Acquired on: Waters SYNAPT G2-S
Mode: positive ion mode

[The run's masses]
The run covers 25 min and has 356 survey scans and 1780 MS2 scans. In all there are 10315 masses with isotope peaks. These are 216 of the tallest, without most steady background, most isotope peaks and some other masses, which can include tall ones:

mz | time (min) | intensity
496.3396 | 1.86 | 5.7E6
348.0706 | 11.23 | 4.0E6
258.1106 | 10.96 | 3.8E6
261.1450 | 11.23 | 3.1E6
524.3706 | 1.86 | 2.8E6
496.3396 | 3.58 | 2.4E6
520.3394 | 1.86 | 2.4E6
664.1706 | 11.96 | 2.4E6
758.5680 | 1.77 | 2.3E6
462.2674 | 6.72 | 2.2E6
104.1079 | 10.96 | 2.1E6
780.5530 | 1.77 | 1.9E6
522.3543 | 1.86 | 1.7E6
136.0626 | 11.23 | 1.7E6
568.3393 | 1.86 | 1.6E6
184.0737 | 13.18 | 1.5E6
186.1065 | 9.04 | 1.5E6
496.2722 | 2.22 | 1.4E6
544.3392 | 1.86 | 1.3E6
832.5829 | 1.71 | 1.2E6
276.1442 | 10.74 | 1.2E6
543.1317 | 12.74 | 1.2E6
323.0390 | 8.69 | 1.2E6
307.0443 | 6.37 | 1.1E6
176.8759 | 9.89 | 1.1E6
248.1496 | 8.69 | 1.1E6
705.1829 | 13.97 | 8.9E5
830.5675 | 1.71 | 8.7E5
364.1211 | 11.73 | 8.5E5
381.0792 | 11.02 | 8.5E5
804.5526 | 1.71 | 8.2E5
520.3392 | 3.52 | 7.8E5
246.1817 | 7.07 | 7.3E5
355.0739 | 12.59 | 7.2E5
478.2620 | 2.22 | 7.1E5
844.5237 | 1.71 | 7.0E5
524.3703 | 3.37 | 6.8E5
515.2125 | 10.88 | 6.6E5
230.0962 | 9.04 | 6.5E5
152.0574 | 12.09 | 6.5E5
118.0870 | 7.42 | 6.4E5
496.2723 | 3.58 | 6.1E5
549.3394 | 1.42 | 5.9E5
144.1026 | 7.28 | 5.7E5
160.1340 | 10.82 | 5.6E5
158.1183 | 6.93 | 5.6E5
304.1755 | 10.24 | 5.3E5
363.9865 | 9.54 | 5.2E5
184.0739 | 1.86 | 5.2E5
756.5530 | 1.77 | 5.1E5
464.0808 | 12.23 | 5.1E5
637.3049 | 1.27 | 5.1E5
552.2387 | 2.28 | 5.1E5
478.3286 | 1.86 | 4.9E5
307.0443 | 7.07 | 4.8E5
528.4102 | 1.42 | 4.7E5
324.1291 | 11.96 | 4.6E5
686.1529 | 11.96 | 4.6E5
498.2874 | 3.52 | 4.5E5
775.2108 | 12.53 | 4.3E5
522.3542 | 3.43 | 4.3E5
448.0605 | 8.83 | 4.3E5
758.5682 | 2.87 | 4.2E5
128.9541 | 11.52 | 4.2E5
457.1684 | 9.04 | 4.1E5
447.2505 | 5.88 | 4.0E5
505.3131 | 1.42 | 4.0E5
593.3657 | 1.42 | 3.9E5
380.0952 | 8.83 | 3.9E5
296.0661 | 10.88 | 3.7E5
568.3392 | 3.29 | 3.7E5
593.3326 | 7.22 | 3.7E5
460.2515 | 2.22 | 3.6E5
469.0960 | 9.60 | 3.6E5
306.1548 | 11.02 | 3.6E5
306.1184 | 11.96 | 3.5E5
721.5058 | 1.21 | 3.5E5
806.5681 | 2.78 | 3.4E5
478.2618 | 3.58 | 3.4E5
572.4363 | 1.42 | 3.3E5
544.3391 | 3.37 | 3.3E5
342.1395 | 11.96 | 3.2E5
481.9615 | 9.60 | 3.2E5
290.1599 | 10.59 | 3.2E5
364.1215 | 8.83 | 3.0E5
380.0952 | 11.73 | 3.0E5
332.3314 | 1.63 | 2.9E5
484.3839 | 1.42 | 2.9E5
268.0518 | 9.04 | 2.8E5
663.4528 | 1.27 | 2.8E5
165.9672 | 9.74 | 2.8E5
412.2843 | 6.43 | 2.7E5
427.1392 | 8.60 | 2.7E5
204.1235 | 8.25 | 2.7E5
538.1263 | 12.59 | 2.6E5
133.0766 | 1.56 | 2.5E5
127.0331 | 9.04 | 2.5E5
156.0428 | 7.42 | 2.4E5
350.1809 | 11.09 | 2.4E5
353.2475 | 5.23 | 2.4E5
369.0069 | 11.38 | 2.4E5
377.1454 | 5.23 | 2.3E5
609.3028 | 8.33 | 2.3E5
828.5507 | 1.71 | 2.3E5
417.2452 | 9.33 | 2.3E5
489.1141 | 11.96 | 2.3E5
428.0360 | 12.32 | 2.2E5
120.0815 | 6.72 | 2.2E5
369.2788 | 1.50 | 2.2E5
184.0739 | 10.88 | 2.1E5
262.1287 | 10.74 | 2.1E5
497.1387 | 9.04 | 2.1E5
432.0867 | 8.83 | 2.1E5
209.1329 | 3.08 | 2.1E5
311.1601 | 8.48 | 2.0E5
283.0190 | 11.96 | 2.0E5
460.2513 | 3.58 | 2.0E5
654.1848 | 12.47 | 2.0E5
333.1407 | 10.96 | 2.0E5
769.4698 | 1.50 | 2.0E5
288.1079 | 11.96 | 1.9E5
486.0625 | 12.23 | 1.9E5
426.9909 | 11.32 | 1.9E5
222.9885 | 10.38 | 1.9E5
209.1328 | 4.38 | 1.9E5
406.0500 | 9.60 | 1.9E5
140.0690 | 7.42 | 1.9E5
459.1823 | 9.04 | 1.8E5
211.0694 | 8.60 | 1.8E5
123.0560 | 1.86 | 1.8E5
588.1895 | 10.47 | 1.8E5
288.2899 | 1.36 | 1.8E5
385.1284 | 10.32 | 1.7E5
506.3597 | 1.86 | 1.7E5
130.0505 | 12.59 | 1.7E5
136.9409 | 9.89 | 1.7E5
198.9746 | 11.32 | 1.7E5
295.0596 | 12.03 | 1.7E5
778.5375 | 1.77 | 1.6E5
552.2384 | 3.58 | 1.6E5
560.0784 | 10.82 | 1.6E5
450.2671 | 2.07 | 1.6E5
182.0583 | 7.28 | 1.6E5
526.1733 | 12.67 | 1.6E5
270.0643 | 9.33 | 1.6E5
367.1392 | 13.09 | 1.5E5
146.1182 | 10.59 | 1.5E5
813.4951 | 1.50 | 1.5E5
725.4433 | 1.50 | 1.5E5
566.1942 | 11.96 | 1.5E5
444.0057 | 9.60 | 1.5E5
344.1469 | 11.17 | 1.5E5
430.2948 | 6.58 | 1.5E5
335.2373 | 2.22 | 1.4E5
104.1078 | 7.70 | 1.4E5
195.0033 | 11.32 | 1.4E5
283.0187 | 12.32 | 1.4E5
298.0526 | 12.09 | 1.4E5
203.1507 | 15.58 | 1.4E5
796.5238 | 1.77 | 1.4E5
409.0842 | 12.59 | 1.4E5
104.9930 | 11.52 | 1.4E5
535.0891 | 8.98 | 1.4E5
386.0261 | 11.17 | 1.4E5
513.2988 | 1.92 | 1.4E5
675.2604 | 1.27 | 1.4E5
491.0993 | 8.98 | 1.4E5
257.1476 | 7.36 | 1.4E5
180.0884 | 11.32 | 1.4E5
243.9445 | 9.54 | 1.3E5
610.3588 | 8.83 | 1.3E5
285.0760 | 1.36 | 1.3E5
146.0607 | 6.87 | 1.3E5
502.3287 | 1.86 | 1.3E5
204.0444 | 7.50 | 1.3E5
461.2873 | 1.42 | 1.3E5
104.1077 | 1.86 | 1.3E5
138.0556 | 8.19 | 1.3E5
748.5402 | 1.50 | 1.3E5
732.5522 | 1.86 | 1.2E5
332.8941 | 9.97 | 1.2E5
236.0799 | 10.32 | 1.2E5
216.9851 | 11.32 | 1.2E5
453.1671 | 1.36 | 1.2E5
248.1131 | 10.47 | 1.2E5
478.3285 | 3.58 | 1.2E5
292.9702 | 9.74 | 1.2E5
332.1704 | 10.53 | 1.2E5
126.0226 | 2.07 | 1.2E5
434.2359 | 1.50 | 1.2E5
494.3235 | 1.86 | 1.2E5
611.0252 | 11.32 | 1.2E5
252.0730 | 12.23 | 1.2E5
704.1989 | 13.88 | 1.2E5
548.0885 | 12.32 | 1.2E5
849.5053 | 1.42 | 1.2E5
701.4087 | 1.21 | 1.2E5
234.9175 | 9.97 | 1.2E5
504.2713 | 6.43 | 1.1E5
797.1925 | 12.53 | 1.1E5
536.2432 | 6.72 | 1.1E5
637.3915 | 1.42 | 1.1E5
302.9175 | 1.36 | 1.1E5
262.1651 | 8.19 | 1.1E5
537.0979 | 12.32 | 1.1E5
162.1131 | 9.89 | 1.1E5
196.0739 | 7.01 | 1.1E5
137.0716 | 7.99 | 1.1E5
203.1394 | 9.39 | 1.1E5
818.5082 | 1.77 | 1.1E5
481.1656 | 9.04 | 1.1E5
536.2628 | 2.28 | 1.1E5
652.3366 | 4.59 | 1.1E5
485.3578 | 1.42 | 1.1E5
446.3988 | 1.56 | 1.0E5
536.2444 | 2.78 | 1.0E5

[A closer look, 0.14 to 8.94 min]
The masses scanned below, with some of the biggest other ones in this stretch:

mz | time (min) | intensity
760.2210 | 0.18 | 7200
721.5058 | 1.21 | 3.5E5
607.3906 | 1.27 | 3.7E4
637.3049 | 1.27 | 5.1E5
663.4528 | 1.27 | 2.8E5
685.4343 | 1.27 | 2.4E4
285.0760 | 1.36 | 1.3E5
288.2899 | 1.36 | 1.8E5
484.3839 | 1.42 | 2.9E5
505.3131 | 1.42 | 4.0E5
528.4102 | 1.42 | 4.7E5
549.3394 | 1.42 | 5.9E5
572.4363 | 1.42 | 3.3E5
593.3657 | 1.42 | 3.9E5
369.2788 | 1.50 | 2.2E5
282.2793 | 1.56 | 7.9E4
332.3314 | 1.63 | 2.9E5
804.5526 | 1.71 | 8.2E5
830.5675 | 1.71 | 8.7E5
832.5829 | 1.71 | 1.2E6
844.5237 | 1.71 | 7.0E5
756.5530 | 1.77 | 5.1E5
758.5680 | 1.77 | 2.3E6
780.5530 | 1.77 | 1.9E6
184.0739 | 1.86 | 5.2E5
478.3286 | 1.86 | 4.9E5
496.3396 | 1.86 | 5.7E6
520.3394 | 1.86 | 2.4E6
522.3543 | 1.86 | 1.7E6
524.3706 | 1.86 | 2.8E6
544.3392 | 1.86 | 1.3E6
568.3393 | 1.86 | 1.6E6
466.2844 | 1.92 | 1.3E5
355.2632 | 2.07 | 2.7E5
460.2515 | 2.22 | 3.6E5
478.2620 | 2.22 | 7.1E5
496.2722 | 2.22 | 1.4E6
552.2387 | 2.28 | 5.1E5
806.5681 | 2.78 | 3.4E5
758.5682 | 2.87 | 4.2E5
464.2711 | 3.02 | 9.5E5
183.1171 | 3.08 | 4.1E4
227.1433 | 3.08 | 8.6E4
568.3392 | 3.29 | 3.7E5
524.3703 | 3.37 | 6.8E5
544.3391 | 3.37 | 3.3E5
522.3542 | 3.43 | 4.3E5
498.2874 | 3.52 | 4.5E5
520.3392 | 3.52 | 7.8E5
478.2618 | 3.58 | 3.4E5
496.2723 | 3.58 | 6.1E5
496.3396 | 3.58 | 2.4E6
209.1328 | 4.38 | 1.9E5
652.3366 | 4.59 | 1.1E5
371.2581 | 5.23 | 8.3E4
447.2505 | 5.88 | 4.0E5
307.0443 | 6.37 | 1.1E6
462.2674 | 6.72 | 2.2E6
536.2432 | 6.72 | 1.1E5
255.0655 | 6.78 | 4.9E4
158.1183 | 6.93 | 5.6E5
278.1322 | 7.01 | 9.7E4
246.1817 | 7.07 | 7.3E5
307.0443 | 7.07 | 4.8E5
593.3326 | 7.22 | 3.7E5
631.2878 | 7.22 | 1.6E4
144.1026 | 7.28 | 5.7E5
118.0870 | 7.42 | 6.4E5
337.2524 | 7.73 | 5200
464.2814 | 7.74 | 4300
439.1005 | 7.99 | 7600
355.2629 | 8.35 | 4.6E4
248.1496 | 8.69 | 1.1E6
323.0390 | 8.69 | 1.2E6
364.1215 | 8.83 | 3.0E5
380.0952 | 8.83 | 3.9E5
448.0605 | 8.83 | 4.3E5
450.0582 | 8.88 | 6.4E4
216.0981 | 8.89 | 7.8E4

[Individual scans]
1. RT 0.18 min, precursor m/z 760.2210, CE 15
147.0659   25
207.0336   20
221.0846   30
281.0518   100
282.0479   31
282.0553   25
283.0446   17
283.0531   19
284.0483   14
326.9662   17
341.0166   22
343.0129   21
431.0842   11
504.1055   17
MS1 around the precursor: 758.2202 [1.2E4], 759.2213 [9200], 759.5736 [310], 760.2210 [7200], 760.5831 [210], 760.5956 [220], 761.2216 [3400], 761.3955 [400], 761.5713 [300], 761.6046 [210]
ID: Reads as siloxane background ion. Estimated probability 0.95.

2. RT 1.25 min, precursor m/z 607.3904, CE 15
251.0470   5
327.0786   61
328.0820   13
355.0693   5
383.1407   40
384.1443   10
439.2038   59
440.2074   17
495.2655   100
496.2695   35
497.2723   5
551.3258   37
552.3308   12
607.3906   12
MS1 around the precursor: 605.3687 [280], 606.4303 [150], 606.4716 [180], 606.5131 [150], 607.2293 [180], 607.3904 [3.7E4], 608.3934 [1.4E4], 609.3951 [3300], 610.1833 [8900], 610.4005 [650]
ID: Ion C38H56O4P+, likely [M+H]+ of C38H55O4P; structure open.

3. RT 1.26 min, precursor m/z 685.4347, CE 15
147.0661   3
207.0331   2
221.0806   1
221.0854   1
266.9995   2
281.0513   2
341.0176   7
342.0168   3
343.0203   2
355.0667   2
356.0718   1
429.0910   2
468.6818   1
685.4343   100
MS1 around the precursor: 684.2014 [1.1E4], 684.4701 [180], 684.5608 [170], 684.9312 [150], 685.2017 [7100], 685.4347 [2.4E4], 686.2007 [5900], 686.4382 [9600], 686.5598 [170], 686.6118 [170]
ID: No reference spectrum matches. Formula: undetermined. Small ions: 147.0661 C6H11O4+.

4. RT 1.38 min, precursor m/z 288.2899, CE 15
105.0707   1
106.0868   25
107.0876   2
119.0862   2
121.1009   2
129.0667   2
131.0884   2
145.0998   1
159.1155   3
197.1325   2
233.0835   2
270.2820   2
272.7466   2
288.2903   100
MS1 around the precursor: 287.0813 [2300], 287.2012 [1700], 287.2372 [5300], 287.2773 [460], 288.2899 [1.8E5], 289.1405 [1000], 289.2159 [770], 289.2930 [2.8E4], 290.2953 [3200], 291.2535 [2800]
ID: Best ion formula, uncertain: C17H38NO2+. Estimated probability 0.84.
Structure candidates for C17H34O2 [M+NH4]+, most likely first: Methyl hexadecanoate, CCCCCCCCCCCCCCCC(=O)OC (0.16); FA 17:0, CCCCCCCCCCCCCCCCC(=O)O (0.05); something else (0.79)
Peak assignments: 106.0868 C4H12NO2+; 121.1009 C9H13+; 288.2903 C17H38NO2+ (precursor)

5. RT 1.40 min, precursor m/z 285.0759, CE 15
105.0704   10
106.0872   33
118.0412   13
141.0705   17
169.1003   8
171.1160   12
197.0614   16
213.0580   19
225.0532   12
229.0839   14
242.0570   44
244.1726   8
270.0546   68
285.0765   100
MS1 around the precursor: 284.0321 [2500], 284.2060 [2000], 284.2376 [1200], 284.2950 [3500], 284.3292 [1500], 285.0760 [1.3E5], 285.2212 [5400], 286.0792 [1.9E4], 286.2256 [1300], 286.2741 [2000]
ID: Composition C16H13O5+; not identified further.

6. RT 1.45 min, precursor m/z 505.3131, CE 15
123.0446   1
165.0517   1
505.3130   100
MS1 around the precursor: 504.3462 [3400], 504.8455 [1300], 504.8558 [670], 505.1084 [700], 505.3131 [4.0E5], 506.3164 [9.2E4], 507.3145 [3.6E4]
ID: Best ion formula, uncertain: C24H50KO8+. This ion alone may not settle the call. Estimated probability 0.72.
Peak assignments: 123.0446 C7H7O2+; 505.3130 C24H50KO8+ (precursor)

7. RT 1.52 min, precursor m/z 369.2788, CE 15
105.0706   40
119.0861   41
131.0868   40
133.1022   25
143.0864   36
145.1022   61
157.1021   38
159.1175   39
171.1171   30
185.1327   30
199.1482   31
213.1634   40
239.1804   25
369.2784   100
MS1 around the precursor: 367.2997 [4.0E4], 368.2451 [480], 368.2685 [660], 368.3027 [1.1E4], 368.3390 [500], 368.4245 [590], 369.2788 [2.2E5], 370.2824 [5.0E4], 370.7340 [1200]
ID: Ion C25H37O2+, likely [M+H-2H2O]+ of C25H40O4; structure open. Estimated probability 0.78. Likely class: Steroids and steroid derivatives.
Peak assignments: 105.0706 C8H9+; 119.0861 C9H11+; 131.0868 C10H11+; 133.1022 C10H13+; 143.0864 C11H11+; 145.1022 C11H13+; 157.1021 C12H13+; 159.1175 C12H15+; 171.1171 C13H15+; 185.1327 C14H17+; 199.1482 C15H19+; 239.1804 C18H23+; 369.2784 C25H37O2+ (precursor)

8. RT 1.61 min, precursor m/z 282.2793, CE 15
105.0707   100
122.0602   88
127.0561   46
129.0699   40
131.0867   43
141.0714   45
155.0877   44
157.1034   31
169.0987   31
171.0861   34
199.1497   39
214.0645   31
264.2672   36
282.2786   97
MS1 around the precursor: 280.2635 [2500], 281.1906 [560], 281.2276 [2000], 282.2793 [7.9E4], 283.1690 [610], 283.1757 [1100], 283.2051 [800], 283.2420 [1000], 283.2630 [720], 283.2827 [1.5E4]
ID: Best ion formula, uncertain: C18H36NO+. Some main peaks are unassigned, so the spectrum may be mixed.

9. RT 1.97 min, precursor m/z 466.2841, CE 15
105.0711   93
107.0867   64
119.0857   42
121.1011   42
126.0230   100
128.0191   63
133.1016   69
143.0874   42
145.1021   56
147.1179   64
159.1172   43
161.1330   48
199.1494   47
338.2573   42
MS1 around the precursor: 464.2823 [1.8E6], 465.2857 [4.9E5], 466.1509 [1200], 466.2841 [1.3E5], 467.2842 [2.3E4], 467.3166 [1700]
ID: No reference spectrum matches. Formula: undetermined. Small ions: 161.1330 C12H17+, 159.1172 C12H15+, 147.1179 C11H15+, 145.1021 C11H13+, 133.1016 C10H13+, 121.1011 C9H13+, 119.0857 C9H11+.

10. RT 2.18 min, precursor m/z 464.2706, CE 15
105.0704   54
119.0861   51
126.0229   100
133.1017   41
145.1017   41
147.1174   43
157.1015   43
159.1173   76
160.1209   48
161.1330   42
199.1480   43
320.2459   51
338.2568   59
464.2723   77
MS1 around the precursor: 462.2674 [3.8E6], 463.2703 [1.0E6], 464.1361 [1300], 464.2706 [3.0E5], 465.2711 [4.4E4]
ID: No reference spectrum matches. Formula: undetermined. Small ions: 161.1330 C12H17+, 159.1173 C12H15+, 157.1015 C12H13+, 147.1174 C11H15+, 145.1017 C11H13+, 133.1017 C10H13+, 119.0861 C9H11+, 105.0704 C8H9+.

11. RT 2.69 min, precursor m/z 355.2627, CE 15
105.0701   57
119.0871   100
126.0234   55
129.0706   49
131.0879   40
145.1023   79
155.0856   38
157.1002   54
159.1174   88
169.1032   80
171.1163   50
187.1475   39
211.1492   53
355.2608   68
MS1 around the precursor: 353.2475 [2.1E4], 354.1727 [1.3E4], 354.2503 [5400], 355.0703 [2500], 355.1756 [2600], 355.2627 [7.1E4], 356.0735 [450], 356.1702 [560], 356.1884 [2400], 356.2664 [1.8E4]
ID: Composition C24H35O2+; not identified further. This scan alone may not settle the call.

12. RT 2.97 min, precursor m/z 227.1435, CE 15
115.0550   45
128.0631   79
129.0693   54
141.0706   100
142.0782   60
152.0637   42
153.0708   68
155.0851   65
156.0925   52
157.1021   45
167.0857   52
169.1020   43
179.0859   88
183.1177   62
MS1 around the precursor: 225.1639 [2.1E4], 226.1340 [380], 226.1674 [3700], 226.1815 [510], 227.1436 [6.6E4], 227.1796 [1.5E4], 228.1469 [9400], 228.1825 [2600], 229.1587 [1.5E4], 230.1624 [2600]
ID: Best ion formula, uncertain: C16H19O+. Estimated probability 0.75.
Peak assignments: 115.0550 C9H7+; 128.0631 C10H8+•; 141.0706 C11H9+ (loss of C5H10O); 142.0782 C11H10+•; 153.0708 C12H9+ (loss of C4H10O); 157.1021 C12H13+ (loss of C4H6O); 167.0857 C13H11+ (loss of C3H8O); 169.1020 C13H13+ (loss of C3H6O); 179.0859 C14H11+; 183.1177 C14H15+ (loss of C2H4O)

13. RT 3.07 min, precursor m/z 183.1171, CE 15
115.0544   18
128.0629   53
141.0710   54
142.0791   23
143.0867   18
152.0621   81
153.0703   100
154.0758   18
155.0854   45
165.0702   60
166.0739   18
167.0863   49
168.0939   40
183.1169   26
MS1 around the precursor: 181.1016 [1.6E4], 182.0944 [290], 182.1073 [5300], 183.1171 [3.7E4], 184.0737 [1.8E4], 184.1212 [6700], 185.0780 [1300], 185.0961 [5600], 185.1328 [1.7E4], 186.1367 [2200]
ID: Appears at about the same time as scan 12, whose fragments include this mass, so it may be a piece broken off in the ion source. Without that clue: Best ion formula, uncertain: C14H15+. May be an in-source fragment. Estimated probability 0.78.
Peak assignments: 115.0544 C9H7+ (loss of C5H8); 128.0629 C10H8+•; 141.0710 C11H9+ (loss of C3H6); 142.0791 C11H10+•; 143.0867 C11H11+ (loss of C3H4); 153.0703 C12H9+ (loss of C2H6); 155.0854 C12H11+ (loss of C2H4); 167.0863 C13H11+ (loss of CH4); 168.0939 C13H12+•; 183.1169 C14H15+ (precursor)

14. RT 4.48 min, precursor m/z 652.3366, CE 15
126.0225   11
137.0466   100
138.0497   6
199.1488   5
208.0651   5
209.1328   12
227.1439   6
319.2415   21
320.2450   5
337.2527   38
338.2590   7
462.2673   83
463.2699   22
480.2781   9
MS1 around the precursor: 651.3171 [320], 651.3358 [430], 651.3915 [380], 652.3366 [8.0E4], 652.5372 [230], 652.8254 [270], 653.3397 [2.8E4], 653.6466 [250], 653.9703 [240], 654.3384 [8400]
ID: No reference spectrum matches. Candidate ion formulas, none certain: C31H50N5O8S+ 0.10. Small ions: 137.0466 C5H5N4O+.

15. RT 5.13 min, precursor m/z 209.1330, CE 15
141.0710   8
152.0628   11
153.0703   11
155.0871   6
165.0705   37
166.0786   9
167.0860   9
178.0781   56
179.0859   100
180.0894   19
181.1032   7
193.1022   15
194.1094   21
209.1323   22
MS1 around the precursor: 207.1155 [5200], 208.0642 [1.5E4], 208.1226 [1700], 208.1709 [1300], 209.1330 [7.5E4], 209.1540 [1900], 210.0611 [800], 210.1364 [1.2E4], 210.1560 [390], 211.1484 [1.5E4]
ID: Best ion formula, uncertain: C16H17+. May be an in-source fragment. Estimated probability 0.77.
Peak assignments: 141.0710 C11H9+ (loss of C5H8); 152.0628 C12H8+•; 153.0703 C12H9+ (loss of C4H8); 155.0871 C12H11+ (loss of C4H6); 165.0705 C13H9+ (loss of C3H8); 167.0860 C13H11+ (loss of C3H6); 179.0859 C14H11+ (loss of C2H6); 193.1022 C15H13+ (loss of CH4); 194.1094 C15H14+•; 209.1323 C16H17+ (precursor)

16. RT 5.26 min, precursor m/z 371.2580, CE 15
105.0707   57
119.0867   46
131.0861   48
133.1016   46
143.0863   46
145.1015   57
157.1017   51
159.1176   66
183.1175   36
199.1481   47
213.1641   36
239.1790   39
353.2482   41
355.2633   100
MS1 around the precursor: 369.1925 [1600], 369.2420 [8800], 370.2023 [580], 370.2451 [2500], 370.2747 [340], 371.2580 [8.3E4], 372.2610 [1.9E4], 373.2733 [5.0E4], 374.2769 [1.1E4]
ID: Composition C24H35O3+; not identified further. Estimated probability 0.98. Likely class: Steroids and steroid derivatives.
Peak assignments: 105.0707 C8H9+; 119.0867 C9H11+; 131.0861 C10H11+; 133.1016 C10H13+; 143.0863 C11H11+; 145.1015 C11H13+; 157.1017 C12H13+; 159.1176 C12H15+; 183.1175 C14H15+; 199.1481 C15H19+; 213.1641 C16H21+; 353.2482 C24H33O2+ (loss of H2O)

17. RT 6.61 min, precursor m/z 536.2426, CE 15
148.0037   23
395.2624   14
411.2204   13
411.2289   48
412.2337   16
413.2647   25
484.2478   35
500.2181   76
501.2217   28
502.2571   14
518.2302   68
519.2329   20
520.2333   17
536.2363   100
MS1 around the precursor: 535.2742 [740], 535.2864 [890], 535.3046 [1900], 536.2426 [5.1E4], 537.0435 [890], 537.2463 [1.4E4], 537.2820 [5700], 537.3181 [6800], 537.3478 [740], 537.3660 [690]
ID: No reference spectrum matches. Formula: undetermined. Mass differences fit H2S to 502.2571.

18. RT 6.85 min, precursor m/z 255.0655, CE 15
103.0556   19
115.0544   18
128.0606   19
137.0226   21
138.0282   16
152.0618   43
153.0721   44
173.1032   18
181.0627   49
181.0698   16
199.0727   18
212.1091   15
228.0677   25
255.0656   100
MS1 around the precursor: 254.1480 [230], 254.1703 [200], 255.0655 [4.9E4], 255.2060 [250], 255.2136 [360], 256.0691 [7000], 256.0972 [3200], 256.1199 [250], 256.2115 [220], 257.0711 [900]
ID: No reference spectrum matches. Formula: undetermined. Small ions: 115.0544 C9H7+.

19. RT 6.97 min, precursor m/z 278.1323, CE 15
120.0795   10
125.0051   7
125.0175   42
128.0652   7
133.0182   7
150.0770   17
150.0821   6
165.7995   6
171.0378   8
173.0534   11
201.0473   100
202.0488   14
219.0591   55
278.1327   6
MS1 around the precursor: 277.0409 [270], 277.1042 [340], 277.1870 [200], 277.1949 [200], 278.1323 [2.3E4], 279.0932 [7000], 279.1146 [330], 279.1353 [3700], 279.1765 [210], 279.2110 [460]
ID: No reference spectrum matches. Formula: undetermined. Mass differences fit C3H9N to 219.0591. Small ions: 150.0770 C5H12NO4+.

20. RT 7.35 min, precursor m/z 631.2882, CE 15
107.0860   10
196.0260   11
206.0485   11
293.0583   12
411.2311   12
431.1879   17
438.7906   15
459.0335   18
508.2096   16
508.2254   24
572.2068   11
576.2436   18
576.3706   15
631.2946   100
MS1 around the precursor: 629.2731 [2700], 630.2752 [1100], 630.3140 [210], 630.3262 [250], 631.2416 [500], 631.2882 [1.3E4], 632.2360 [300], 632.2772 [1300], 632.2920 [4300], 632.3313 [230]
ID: Best ion formula, uncertain: C33H44KN4O6+. Estimated probability 0.84. Likely class: Tetrapyrroles and derivatives. This ion alone may not settle the call.
Peak assignments: 107.0860 C8H11+; 293.0583 C16H14KO3+; 631.2946 C33H44KN4O6+ (precursor)

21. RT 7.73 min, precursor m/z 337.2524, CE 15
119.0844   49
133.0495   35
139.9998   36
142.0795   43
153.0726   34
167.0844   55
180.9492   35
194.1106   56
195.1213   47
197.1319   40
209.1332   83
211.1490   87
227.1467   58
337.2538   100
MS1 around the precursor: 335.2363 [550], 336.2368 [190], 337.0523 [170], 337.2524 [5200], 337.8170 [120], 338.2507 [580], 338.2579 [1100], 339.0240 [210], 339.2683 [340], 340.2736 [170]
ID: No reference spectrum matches. Formula: undetermined.

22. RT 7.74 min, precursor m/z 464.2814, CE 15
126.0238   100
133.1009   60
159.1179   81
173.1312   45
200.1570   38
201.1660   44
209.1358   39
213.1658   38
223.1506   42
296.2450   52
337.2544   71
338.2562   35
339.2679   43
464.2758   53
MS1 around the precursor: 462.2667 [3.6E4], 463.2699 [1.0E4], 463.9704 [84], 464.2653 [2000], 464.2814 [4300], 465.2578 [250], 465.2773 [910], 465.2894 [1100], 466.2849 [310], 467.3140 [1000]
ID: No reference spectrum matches. Formula: undetermined. Small ions: 159.1179 C12H15+.

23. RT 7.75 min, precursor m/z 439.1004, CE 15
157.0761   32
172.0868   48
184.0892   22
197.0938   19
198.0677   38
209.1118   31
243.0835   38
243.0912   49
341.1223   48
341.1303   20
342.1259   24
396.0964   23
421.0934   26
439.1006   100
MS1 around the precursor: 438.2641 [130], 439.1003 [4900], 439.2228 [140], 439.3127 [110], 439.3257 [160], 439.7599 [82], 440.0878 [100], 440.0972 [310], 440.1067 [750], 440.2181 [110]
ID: Composition C17H20N4O8P+; not identified further. This scan alone may not settle the call.

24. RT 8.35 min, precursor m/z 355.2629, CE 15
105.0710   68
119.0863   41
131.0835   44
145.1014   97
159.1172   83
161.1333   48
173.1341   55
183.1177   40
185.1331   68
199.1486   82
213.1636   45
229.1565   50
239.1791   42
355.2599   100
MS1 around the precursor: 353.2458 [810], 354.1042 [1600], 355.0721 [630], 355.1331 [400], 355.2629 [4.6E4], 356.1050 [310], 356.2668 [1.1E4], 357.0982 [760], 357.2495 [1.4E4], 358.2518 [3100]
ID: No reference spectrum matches. Formula: undetermined. Small ions: 161.1333 C12H17+, 159.1172 C12H15+, 145.1014 C11H13+, 119.0863 C9H11+.

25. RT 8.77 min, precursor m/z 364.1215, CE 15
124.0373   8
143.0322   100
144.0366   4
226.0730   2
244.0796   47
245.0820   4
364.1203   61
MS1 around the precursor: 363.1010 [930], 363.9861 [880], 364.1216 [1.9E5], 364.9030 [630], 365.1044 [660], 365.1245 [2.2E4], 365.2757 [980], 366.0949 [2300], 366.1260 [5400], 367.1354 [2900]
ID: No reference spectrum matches. Candidate ion formulas, none certain: C12H23NNaO10+ 0.45.

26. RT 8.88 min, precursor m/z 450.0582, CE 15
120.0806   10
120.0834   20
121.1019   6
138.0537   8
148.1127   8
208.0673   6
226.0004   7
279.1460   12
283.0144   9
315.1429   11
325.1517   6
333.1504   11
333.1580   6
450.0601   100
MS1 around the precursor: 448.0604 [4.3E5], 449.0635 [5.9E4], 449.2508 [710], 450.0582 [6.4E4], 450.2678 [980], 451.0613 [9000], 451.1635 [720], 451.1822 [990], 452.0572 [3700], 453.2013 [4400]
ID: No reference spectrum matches. Formula: undetermined. Small ions: 148.1127 C10H14N+, 121.1019 C9H13+.

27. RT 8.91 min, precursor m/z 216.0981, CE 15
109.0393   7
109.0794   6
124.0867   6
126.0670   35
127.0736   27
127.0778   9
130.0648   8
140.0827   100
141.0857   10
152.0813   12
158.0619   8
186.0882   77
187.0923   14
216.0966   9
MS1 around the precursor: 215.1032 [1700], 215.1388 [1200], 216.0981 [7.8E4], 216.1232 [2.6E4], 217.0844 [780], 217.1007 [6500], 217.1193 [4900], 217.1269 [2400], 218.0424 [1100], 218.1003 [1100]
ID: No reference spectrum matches. Candidate ion formulas, none certain: C8H14N3O4+ 0.48. Mass differences fit CH2O to 186.0882. Small ions: 140.0827 C6H10N3O+, 126.0670 C5H8N3O+.

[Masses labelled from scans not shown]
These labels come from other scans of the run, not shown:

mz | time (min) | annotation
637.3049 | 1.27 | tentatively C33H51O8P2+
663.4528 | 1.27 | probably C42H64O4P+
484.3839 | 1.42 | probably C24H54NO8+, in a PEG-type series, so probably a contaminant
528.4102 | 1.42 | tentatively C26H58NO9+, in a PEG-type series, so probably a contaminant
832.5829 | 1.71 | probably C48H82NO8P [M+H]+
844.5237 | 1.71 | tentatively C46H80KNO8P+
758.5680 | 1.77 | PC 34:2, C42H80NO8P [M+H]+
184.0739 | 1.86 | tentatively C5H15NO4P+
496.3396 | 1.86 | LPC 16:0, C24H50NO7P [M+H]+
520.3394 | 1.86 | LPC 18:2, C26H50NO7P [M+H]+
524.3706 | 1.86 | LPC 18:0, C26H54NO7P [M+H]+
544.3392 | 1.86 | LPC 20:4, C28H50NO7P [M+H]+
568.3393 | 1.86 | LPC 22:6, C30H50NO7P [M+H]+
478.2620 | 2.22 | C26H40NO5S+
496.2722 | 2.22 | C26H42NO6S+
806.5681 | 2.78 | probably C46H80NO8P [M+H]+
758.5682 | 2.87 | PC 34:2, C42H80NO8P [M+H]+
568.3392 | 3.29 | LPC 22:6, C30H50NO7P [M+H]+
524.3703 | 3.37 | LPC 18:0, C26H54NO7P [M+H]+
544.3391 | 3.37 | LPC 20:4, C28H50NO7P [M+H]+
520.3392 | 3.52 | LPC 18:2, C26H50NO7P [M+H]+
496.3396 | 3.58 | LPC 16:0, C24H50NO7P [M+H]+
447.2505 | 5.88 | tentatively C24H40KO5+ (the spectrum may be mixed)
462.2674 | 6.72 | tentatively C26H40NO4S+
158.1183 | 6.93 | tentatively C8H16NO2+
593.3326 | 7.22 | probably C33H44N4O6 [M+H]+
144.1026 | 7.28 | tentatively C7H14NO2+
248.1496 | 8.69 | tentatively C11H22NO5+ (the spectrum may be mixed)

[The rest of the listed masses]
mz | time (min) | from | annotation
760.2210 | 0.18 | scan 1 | probably a siloxane background ion
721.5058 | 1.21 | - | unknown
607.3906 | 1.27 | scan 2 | probably C38H55O4P [M+H]+
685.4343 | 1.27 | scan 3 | unknown
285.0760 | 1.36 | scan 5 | probably C16H13O5+
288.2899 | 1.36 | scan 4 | tentatively C17H38NO2+
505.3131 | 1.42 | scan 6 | tentatively C24H50KO8+, in a PEG-type series, so probably a contaminant
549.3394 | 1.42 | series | probably an ethoxylated polymer, one of a series 44.026 Da apart in neutral mass
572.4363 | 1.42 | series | probably an ethoxylated polymer, one of a series 44.026 Da apart in neutral mass
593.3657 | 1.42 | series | probably an ethoxylated polymer, one of a series 44.026 Da apart in neutral mass
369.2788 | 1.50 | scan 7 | probably C25H40O4 [M+H-2H2O]+
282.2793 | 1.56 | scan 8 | tentatively C18H36NO+ (the spectrum may be mixed)
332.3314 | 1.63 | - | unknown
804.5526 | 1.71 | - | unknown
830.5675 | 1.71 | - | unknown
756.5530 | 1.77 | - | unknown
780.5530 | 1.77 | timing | probably [M+Na]+ of the molecule that gives 758.5680 (PC 34:2)
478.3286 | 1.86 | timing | probably [M+H-H2O]+ of the molecule that gives 496.3396 (LPC 16:0)
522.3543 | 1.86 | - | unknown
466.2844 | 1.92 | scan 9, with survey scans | probably an isotope peak of 464.2824
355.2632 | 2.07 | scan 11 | probably C24H35O2+
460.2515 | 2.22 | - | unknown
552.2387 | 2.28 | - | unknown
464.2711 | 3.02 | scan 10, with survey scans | probably an isotope peak of 462.2675
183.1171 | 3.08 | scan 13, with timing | C14H15+, probably an in-source fragment of the molecule that gives 227.1433 (tentatively C16H19O+)
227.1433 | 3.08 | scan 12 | tentatively C16H19O+
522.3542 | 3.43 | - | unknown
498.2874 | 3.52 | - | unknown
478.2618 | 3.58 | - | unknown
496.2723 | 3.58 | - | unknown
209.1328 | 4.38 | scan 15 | tentatively C16H17+
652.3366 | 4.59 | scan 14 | unknown
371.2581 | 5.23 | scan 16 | C24H35O3+
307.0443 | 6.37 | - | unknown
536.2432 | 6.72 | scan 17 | unknown
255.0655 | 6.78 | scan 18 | unknown
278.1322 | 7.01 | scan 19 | unknown
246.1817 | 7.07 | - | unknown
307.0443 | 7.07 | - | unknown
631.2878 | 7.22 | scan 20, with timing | probably [M+K]+ of the molecule that gives 593.3326 (C33H44N4O6)
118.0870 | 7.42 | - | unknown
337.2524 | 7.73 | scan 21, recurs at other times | unknown (perhaps background, or a peak's tail)
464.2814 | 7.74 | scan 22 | unknown
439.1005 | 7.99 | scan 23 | probably C17H20N4O8P+
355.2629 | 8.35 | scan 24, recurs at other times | unknown (perhaps background, or a peak's tail)
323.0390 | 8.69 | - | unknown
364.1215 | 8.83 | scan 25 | unknown
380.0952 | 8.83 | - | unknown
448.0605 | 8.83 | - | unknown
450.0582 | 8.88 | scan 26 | unknown
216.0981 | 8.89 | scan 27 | unknown

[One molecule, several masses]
- At 1.77 min, 2 masses probably come from one molecule, PC 34:2 (C42H80NO8P): 758.5680 [M+H]+ and 780.5530 [M+Na]+.
- At 1.86 min, 2 masses probably come from one molecule, LPC 16:0 (C24H50NO7P): 496.3396 [M+H]+ and 478.3286 [M+H-H2O]+.
- At 7.22 min, 2 masses probably come from one molecule, C33H44N4O6: 593.3326 [M+H]+ and 631.2878 [M+K]+.